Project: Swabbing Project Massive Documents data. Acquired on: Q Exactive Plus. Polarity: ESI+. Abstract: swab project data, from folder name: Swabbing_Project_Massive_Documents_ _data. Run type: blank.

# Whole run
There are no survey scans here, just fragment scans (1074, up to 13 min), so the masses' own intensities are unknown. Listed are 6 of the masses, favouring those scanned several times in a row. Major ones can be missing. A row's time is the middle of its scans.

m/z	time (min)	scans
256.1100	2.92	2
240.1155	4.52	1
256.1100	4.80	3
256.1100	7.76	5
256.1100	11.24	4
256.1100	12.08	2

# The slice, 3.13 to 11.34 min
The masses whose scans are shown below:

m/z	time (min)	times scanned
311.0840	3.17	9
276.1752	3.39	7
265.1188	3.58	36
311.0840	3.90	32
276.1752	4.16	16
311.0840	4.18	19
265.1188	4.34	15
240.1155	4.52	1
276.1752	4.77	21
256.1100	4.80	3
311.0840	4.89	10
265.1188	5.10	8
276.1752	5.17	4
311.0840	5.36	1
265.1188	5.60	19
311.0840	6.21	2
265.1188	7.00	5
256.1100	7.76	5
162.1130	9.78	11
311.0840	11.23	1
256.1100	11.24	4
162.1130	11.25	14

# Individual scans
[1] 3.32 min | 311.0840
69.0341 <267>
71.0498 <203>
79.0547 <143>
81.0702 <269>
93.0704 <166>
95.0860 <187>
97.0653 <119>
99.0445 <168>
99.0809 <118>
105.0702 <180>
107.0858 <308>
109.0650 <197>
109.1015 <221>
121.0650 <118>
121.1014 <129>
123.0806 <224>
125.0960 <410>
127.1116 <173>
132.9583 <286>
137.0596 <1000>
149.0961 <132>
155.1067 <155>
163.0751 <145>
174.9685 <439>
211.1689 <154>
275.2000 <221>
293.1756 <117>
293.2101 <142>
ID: Small ions: 109.1015 C8H13+, 107.0858 C8H11+, 105.0702 C8H9+, 95.0860 C7H11+, 93.0704 C7H9+, 81.0702 C6H9+, 79.0547 C6H7+, 71.0498 C4H7O+, 69.0341 C4H5O+. Formula: undetermined. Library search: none.

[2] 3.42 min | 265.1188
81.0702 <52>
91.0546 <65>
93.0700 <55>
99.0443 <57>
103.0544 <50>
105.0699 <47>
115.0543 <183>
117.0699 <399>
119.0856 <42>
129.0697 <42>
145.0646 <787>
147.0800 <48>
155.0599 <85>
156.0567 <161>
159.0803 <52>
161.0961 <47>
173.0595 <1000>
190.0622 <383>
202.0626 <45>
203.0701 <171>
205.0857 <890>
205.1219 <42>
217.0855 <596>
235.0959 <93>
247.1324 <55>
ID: C13H17N2O4+; most likely C13H16N2O4 as [M+H]+. No structure assigned. Confidence 0.76.
Annotated peaks:
- 81.0702 C6H9+
- 91.0546 C7H7+
- 93.0700 C7H9+
- 99.0443 C5H7O2+
- 103.0544 C8H7+
- 105.0699 C8H9+
- 115.0543 C9H7+
- 117.0699 C9H9+
- 119.0856 C9H11+
- 129.0697 C10H9+
- 145.0646 C10H9O+
- 147.0800 C10H11O+
- 155.0599 C10H7N2+
- 156.0567 C11H8O+•
- 159.0803 C11H11O+
- 161.0961 C11H13O+
- 173.0595 C11H9O2+
- 190.0622 C11H10O3+•
- 203.0701 C12H11O3+
- 205.0857 C12H13O3+

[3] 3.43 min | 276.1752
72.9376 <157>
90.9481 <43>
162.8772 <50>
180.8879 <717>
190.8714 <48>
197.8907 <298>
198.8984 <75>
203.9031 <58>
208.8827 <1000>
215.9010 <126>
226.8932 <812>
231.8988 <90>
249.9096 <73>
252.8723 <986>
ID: Ion formula probably C20H22N+. Some main peaks are unassigned, so the spectrum may be mixed.

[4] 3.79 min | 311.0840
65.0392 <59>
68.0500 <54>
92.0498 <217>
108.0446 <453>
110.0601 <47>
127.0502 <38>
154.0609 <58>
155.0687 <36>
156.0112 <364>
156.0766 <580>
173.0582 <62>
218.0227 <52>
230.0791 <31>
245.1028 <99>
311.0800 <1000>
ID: [M+H]+ of C12H14N4O4S, probably Sulfadimethoxine, COc1cc(NS(=O)(=O)c2ccc(N)cc2)nc(OC)n1. Confidence 0.79. Likely class: Benzene and substituted derivatives.
Annotated peaks:
- 65.0392 C5H5+
- 68.0500 C4H6N+
- 92.0498 C6H6N+ from *c1ccc(N)cc1
- 108.0446 C6H6NO+
- 110.0601 C6H8NO+
- 127.0502 C5H7N2O2+
- 154.0609 C6H8N3O2+ from *Nc1cc(OC)nc(OC)n1
- 156.0112 C6H6NO2S+ from *S(=O)(=O)c1ccc(N)cc1
- 156.0766 C6H10N3O2+ from *Nc1cc(OC)nc(OC)n1
- 173.0582 C9H7N3O+•
- 218.0227 C6H8N3O4S+ from *S(=O)(=O)Nc1cc(OC)nc(OC)n1
- 245.1028 C12H13N4O2+
- 311.0800 precursor
Structure candidates for C12H14N4O4S [M+H]+, most likely first:
- Sulfadimethoxine, COc1cc(NS(=O)(=O)c2ccc(N)cc2)nc(OC)n1: 0.79
- sulphamoprine, COc1cc(OC)nc(NS(=O)(=O)c2ccc(N)cc2)n1: 0.09
- Sulfadoxine, COc1ncnc(NS(=O)(=O)c2ccc(N)cc2)c1OC: 0.05
- none of these: 0.07

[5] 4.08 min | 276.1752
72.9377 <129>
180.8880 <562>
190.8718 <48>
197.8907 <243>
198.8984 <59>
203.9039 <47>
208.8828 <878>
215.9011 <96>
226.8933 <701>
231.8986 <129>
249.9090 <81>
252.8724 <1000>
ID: Ion formula probably C20H22N+. Some main peaks are unassigned, so the spectrum may be mixed.

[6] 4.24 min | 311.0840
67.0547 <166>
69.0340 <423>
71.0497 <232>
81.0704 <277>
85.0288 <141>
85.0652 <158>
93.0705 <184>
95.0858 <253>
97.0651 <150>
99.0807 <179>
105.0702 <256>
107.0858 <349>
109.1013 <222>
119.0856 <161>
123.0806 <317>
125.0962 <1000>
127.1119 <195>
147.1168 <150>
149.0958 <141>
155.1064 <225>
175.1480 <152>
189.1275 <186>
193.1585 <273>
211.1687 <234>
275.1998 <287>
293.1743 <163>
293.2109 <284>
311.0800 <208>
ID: Tentatively Sulfadimethoxine, COc1cc(NS(=O)(=O)c2ccc(N)cc2)nc(OC)n1 or a related isomer (C12H14N4O4S, [M+H]+). This scan alone may not settle the call. Confidence 0.68.
Annotated peaks:
- 67.0547 C5H7+
- 69.0340 C4H5O+
- 71.0497 C4H7O+
- 81.0704 C6H9+
- 85.0288 C4H5O2+
- 85.0652 C5H9O+
- 93.0705 C7H9+
- 95.0858 C7H11+
- 97.0651 C6H9O+
- 99.0807 C6H11O+
- 105.0702 C8H9+
- 107.0858 C8H11+
- 109.1013 C8H13+
- 119.0856 C9H11+
- 123.0806 C8H11O+
- 125.0962 C8H13O+
- 149.0958 C10H13O+
- 155.1064 C9H15O2+
- 189.1275 C11H15N3+•
- 311.0800 precursor
Structure candidates for C12H14N4O4S [M+H]+, most likely first:
- Sulfadimethoxine, COc1cc(NS(=O)(=O)c2ccc(N)cc2)nc(OC)n1: 0.31
- Sulfadoxine, COc1ncnc(NS(=O)(=O)c2ccc(N)cc2)c1OC: 0.06
- sulphamoprine, COc1cc(OC)nc(NS(=O)(=O)c2ccc(N)cc2)n1: 0.05
- none of these: 0.58

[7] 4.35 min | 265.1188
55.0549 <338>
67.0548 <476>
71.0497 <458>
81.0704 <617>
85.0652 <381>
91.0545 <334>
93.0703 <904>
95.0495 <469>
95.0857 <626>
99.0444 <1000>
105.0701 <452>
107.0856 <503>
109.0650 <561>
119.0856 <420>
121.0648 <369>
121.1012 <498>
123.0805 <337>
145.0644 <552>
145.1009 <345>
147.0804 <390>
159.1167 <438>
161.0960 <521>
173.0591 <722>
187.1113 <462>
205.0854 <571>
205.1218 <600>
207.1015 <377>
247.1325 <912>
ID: [M+H]+ of C13H16N2O4, probably Phenylacetylglutamine, NC(=O)CCC(NC(=O)Cc1ccccc1)C(=O)O. Confidence 0.75. Likely class: Carboxylic acids and derivatives. This scan alone may not settle the call.
Annotated peaks:
- 55.0549 C4H7+
- 67.0548 C5H7+
- 71.0497 C4H7O+
- 81.0704 C6H9+
- 85.0652 C5H9O+
- 91.0545 C7H7+ benzyl/tropylium
- 93.0703 C7H9+ from *Cc1ccccc1
- 95.0495 C6H7O+
- 95.0857 C7H11+
- 99.0444 C5H7O2+
- 105.0701 C8H9+
- 107.0856 C8H11+
- 109.0650 C7H9O+
- 119.0856 C9H11+
- 121.0648 C8H9O+ from *C(=O)Cc1ccccc1
- 121.1012 C9H13+
- 123.0805 C8H11O+
- 145.0644 C10H9O+
- 145.1009 C11H13+
- 147.0804 C10H11O+
- 159.1167 C12H15+
- 161.0960 C11H13O+
- 173.0591 C11H9O2+
- 205.0854 C12H13O3+
- 207.1015 C12H15O3+
Structure candidates for C13H16N2O4 [M+H]+, most likely first:
- Phenylacetylglutamine, NC(=O)CCC(NC(=O)Cc1ccccc1)C(=O)O: 0.75
- (2-phenylacetyl) (2S)-2,5-diamino-5-oxopentanoate, NC(=O)CCC(N)C(=O)OC(=O)Cc1ccccc1: 0.03
- none of these: 0.22

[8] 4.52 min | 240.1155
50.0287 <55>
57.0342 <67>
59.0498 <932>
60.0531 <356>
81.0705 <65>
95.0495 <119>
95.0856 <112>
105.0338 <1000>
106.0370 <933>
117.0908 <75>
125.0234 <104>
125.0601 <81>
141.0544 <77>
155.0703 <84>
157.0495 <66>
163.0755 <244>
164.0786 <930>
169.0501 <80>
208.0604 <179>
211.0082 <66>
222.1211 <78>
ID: Small ions: 95.0856 C7H11+, 81.0705 C6H9+, 59.0498 C3H7O+, 57.0342 C3H5O+. Formula: undetermined. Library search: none.

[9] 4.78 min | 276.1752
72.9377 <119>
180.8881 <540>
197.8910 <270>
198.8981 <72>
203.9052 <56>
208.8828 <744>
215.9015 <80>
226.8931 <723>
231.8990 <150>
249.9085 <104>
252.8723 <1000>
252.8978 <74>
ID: Ion formula probably C20H22N+. Some main peaks are unassigned, so the spectrum may be mixed.

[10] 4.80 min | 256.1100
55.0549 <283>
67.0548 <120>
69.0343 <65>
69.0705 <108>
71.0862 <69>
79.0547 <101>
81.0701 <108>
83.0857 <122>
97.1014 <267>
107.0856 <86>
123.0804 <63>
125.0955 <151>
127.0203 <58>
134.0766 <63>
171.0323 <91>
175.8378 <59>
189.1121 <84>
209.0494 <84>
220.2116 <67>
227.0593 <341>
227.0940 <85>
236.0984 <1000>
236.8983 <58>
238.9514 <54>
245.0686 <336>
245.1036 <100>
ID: Ion formula probably C13H19ClNO2+. This scan alone may not settle the call. Some main peaks are unassigned, so the spectrum may be mixed.

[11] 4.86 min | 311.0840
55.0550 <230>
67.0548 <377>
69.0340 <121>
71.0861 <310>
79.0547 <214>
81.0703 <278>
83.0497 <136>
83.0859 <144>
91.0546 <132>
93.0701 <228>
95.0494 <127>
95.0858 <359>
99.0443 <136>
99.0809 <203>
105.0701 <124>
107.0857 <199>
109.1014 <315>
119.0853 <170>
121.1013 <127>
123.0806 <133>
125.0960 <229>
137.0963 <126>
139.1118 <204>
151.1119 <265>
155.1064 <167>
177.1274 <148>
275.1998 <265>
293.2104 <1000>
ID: Ion formula probably C12H15N4O4S+. This scan alone may not settle the call. Confidence 0.60.
Annotated peaks:
- 55.0550 C4H7+
- 67.0548 C5H7+
- 69.0340 C4H5O+
- 71.0861 C5H11+
- 79.0547 C6H7+
- 81.0703 C6H9+
- 83.0497 C5H7O+
- 83.0859 C6H11+
- 91.0546 C7H7+
- 93.0701 C7H9+
- 95.0494 C6H7O+
- 95.0858 C7H11+
- 99.0443 C5H7O2+
- 99.0809 C6H11O+
- 105.0701 C8H9+
- 107.0857 C8H11+
- 109.1014 C8H13+
- 119.0853 C9H11+
- 121.1013 C9H13+
- 123.0806 C8H11O+
- 125.0960 C8H13O+
- 137.0963 C9H13O+
- 139.1118 C9H15O+
- 151.1119 C10H15O+
- 155.1064 C9H15O2+
- 177.1274 C10H15N3+•
Structure candidates for C12H14N4O4S [M+H]+, most likely first:
- Sulfadimethoxine, COc1cc(NS(=O)(=O)c2ccc(N)cc2)nc(OC)n1: 0.24
- Sulfadoxine, COc1ncnc(NS(=O)(=O)c2ccc(N)cc2)c1OC: 0.05
- none of these: 0.71

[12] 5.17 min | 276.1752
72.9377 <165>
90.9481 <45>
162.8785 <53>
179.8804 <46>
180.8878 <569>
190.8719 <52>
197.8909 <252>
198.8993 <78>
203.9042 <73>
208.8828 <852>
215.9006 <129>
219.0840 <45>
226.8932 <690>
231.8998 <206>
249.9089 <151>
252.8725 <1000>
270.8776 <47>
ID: Ion formula probably C20H22N+. Some main peaks are unassigned, so the spectrum may be mixed.

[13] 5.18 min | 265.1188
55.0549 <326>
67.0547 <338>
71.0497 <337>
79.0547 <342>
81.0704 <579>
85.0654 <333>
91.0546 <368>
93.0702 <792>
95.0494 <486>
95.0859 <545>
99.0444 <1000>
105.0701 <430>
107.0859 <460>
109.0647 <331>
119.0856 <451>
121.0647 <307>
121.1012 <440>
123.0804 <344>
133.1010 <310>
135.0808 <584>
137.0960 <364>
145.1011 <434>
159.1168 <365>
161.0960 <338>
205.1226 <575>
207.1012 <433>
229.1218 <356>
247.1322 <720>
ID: [M+H]+ of C13H16N2O4, probably Phenylacetylglutamine, NC(=O)CCC(NC(=O)Cc1ccccc1)C(=O)O. Confidence 0.75. Likely class: Carboxylic acids and derivatives. This scan alone may not settle the call.
Annotated peaks:
- 55.0549 C4H7+
- 67.0547 C5H7+
- 71.0497 C4H7O+
- 79.0547 C6H7+ from *c1ccccc1
- 81.0704 C6H9+
- 85.0654 C5H9O+
- 91.0546 C7H7+ benzyl/tropylium
- 93.0702 C7H9+ from *Cc1ccccc1
- 95.0494 C6H7O+
- 95.0859 C7H11+
- 99.0444 C5H7O2+
- 105.0701 C8H9+
- 107.0859 C8H11+
- 109.0647 C7H9O+
- 119.0856 C9H11+
- 121.0647 C8H9O+ from *C(=O)Cc1ccccc1
- 121.1012 C9H13+
- 123.0804 C8H11O+
- 133.1010 C10H13+
- 135.0808 C9H11O+
- 137.0960 C9H13O+
- 145.1011 C11H13+
- 159.1168 C12H15+
- 161.0960 C11H13O+
- 207.1012 C12H15O3+
Structure candidates for C13H16N2O4 [M+H]+, most likely first:
- Phenylacetylglutamine, NC(=O)CCC(NC(=O)Cc1ccccc1)C(=O)O: 0.75
- none of these: 0.25

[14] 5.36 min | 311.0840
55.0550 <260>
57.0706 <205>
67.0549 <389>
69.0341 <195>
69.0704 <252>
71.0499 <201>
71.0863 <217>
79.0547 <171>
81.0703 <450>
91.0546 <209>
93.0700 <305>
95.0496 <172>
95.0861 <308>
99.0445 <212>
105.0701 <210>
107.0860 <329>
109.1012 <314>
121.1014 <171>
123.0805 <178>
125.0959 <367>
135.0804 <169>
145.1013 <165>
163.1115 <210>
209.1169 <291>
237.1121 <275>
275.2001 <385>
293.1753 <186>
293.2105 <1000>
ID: Small ions: 145.1013 C11H13+, 109.1012 C8H13+, 107.0860 C8H11+, 105.0701 C8H9+, 95.0861 C7H11+, 93.0700 C7H9+, 91.0546 C7H7+, 81.0703 C6H9+, 79.0547 C6H7+, 71.0863 C5H11+, 71.0499 C4H7O+, 69.0704 C5H9+, 69.0341 C4H5O+, 67.0549 C5H7+, 57.0706 C4H9+, 55.0550 C4H7+. Commonly read as 91.0546 (benzyl or tropylium), though other structures fit. Formula: undetermined. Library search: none.

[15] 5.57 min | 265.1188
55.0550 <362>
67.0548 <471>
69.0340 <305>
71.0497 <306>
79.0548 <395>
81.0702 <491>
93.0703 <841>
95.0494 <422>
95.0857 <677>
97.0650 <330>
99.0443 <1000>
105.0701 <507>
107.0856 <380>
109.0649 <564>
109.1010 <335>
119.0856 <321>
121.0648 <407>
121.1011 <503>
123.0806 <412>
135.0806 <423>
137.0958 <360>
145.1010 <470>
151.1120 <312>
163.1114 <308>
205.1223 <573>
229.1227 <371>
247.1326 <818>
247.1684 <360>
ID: Ion formula probably C13H17N2O4+. This scan alone may not settle the call. Confidence 0.81.
Annotated peaks:
- 55.0550 C4H7+
- 67.0548 C5H7+
- 69.0340 C4H5O+
- 71.0497 C4H7O+
- 79.0548 C6H7+
- 81.0702 C6H9+
- 93.0703 C7H9+
- 95.0494 C6H7O+
- 95.0857 C7H11+
- 97.0650 C6H9O+
- 99.0443 C5H7O2+
- 105.0701 C8H9+
- 107.0856 C8H11+
- 109.0649 C7H9O+
- 109.1010 C8H13+
- 119.0856 C9H11+
- 121.0648 C8H9O+
- 121.1011 C9H13+
- 123.0806 C8H11O+
- 135.0806 C9H11O+
- 137.0958 C9H13O+
- 145.1010 C11H13+
- 151.1120 C10H15O+
- 163.1114 C11H15O+
Structure candidates for C13H16N2O4 [M+H]+, most likely first:
- Phenylacetylglutamine, NC(=O)CCC(NC(=O)Cc1ccccc1)C(=O)O: 0.17
- none of these: 0.83

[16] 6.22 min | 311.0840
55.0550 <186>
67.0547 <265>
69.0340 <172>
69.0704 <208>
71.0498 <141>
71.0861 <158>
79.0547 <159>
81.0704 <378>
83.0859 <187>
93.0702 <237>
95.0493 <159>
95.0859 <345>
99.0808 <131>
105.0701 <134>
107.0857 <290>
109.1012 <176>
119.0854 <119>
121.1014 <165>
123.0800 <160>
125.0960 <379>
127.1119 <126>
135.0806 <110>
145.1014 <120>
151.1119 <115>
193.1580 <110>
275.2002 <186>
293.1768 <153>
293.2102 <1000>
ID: Small ions: 145.1014 C11H13+, 119.0854 C9H11+, 109.1012 C8H13+, 107.0857 C8H11+, 105.0701 C8H9+, 95.0859 C7H11+, 93.0702 C7H9+, 83.0859 C6H11+, 81.0704 C6H9+, 79.0547 C6H7+, 71.0861 C5H11+, 71.0498 C4H7O+, 69.0704 C5H9+, 67.0547 C5H7+, 55.0550 C4H7+. Formula: undetermined. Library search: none.

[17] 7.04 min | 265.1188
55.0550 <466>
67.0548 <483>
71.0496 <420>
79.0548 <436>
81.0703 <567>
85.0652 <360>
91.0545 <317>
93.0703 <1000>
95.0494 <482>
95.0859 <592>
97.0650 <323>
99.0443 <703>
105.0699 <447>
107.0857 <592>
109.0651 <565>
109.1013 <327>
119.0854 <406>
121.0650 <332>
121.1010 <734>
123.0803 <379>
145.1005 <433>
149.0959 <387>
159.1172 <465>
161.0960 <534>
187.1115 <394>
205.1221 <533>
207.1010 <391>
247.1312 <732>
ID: The ion is C13H17N2O4+. This scan alone may not settle the call. Confidence 0.93.
Annotated peaks:
- 55.0550 C4H7+
- 67.0548 C5H7+
- 71.0496 C4H7O+
- 79.0548 C6H7+
- 81.0703 C6H9+
- 85.0652 C5H9O+
- 91.0545 C7H7+
- 93.0703 C7H9+
- 95.0494 C6H7O+
- 95.0859 C7H11+
- 97.0650 C6H9O+
- 99.0443 C5H7O2+
- 105.0699 C8H9+
- 107.0857 C8H11+
- 109.0651 C7H9O+
- 109.1013 C8H13+
- 119.0854 C9H11+
- 121.0650 C8H9O+
- 121.1010 C9H13+
- 123.0803 C8H11O+
- 145.1005 C11H13+
- 149.0959 C10H13O+
- 159.1172 C12H15+
- 161.0960 C11H13O+
- 207.1010 C12H15O3+

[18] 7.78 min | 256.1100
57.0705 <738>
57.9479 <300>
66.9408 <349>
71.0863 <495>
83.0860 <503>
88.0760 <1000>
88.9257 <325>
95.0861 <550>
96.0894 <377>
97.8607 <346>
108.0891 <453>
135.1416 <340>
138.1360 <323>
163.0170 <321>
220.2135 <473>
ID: Ion formula probably C13H19ClNO2+. This scan alone may not settle the call.

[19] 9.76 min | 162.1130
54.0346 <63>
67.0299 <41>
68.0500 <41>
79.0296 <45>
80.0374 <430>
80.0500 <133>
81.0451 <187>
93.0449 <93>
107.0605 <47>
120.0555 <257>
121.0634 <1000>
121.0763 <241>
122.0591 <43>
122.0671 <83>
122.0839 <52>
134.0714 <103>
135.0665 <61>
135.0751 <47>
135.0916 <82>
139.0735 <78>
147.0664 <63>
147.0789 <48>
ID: The ion is C7H16NO3+. This scan alone may not settle the call. Some main peaks are unassigned, so the spectrum may be mixed.

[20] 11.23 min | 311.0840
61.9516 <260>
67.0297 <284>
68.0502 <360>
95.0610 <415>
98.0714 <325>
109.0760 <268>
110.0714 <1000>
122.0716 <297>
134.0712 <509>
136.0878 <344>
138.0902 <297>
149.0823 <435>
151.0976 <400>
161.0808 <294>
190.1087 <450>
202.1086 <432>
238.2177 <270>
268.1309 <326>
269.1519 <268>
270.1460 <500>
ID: Ion formula probably C14H17Cl2N4+. Confidence 0.53.
Annotated peaks:
- 67.0297 C3H3N2+
- 68.0502 C4H6N+
- 95.0610 C5H7N2+
- 98.0714 C4H8N3+
- 109.0760 C6H9N2+
- 110.0714 C5H8N3+
- 122.0716 C6H8N3+
- 134.0712 C7H8N3+
- 138.0902 C6H10N4+•
- 149.0823 C7H9N4+
- 151.0976 C7H11N4+
Structure candidates for C14H16Cl2N4 [M+H]+, most likely first:
- Cc1nc(N)nc(N)c1CCCc1ccc(Cl)c(Cl)c1: 0.35
- none of these: 0.65

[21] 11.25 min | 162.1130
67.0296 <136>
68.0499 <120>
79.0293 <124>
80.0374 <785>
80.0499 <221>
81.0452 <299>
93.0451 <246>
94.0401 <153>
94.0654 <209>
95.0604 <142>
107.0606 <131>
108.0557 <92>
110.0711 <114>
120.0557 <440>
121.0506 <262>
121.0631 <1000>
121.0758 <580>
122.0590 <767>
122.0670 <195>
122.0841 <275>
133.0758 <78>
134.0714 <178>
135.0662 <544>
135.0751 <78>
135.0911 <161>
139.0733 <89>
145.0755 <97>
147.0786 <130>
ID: The ion is C7H16NO3+. This scan alone may not settle the call. Some main peaks are unassigned, so the spectrum may be mixed.

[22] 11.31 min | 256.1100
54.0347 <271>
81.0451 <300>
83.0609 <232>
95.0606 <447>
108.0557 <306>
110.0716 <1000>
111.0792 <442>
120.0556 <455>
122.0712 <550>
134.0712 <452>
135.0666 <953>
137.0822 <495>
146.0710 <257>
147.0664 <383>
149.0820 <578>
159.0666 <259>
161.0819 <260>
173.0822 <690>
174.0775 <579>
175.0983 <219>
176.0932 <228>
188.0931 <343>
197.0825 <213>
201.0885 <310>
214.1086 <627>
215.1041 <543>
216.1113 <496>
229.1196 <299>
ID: Small ions: 95.0606 C5H7N2+, 83.0609 C4H7N2+, 81.0451 C4H5N2+, 54.0347 C3H4N+. Formula: undetermined. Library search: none.

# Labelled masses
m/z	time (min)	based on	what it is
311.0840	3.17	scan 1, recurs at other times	unlabelled (perhaps background, or a peak's tail)
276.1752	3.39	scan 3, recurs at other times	tentatively C20H22N+ (the spectrum may be mixed) (perhaps background, or a peak's tail)
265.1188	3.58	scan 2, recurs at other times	probably C13H16N2O4 [M+H]+ (perhaps background, or a peak's tail)
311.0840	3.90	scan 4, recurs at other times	likely Sulfadimethoxine, C12H14N4O4S [M+H]+, often an added standard (perhaps background, or a peak's tail)
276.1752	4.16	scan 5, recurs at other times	tentatively C20H22N+ (the spectrum may be mixed) (perhaps background, or a peak's tail)
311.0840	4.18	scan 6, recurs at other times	tentatively Sulfadimethoxine or an isomer, C12H14N4O4S [M+H]+, often an added standard (perhaps background, or a peak's tail)
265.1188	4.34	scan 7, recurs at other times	likely Phenylacetylglutamine, C13H16N2O4 [M+H]+ (perhaps background, or a peak's tail)
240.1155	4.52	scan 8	unlabelled
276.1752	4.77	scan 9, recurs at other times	tentatively C20H22N+ (the spectrum may be mixed) (perhaps background, or a peak's tail)
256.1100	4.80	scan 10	tentatively C13H19ClNO2+ (the spectrum may be mixed)
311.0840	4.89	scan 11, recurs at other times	tentatively C12H15N4O4S+ (perhaps background, or a peak's tail)
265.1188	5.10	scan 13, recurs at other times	likely Phenylacetylglutamine, C13H16N2O4 [M+H]+ (perhaps background, or a peak's tail)
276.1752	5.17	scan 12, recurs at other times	tentatively C20H22N+ (the spectrum may be mixed) (perhaps background, or a peak's tail)
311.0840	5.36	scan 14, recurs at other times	unlabelled (perhaps background, or a peak's tail)
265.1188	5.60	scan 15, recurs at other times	tentatively C13H17N2O4+ (perhaps background, or a peak's tail)
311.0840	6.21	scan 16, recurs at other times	unlabelled (perhaps background, or a peak's tail)
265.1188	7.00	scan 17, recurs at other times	probably C13H17N2O4+ (perhaps background, or a peak's tail)
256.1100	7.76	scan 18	tentatively C13H19ClNO2+
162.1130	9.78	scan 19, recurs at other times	probably C7H16NO3+ (the spectrum may be mixed) (perhaps background, or a peak's tail)
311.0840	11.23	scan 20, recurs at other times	tentatively C14H17Cl2N4+ (perhaps background, or a peak's tail)
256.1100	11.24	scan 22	unlabelled
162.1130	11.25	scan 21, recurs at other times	probably C7H16NO3+ (the spectrum may be mixed) (perhaps background, or a peak's tail)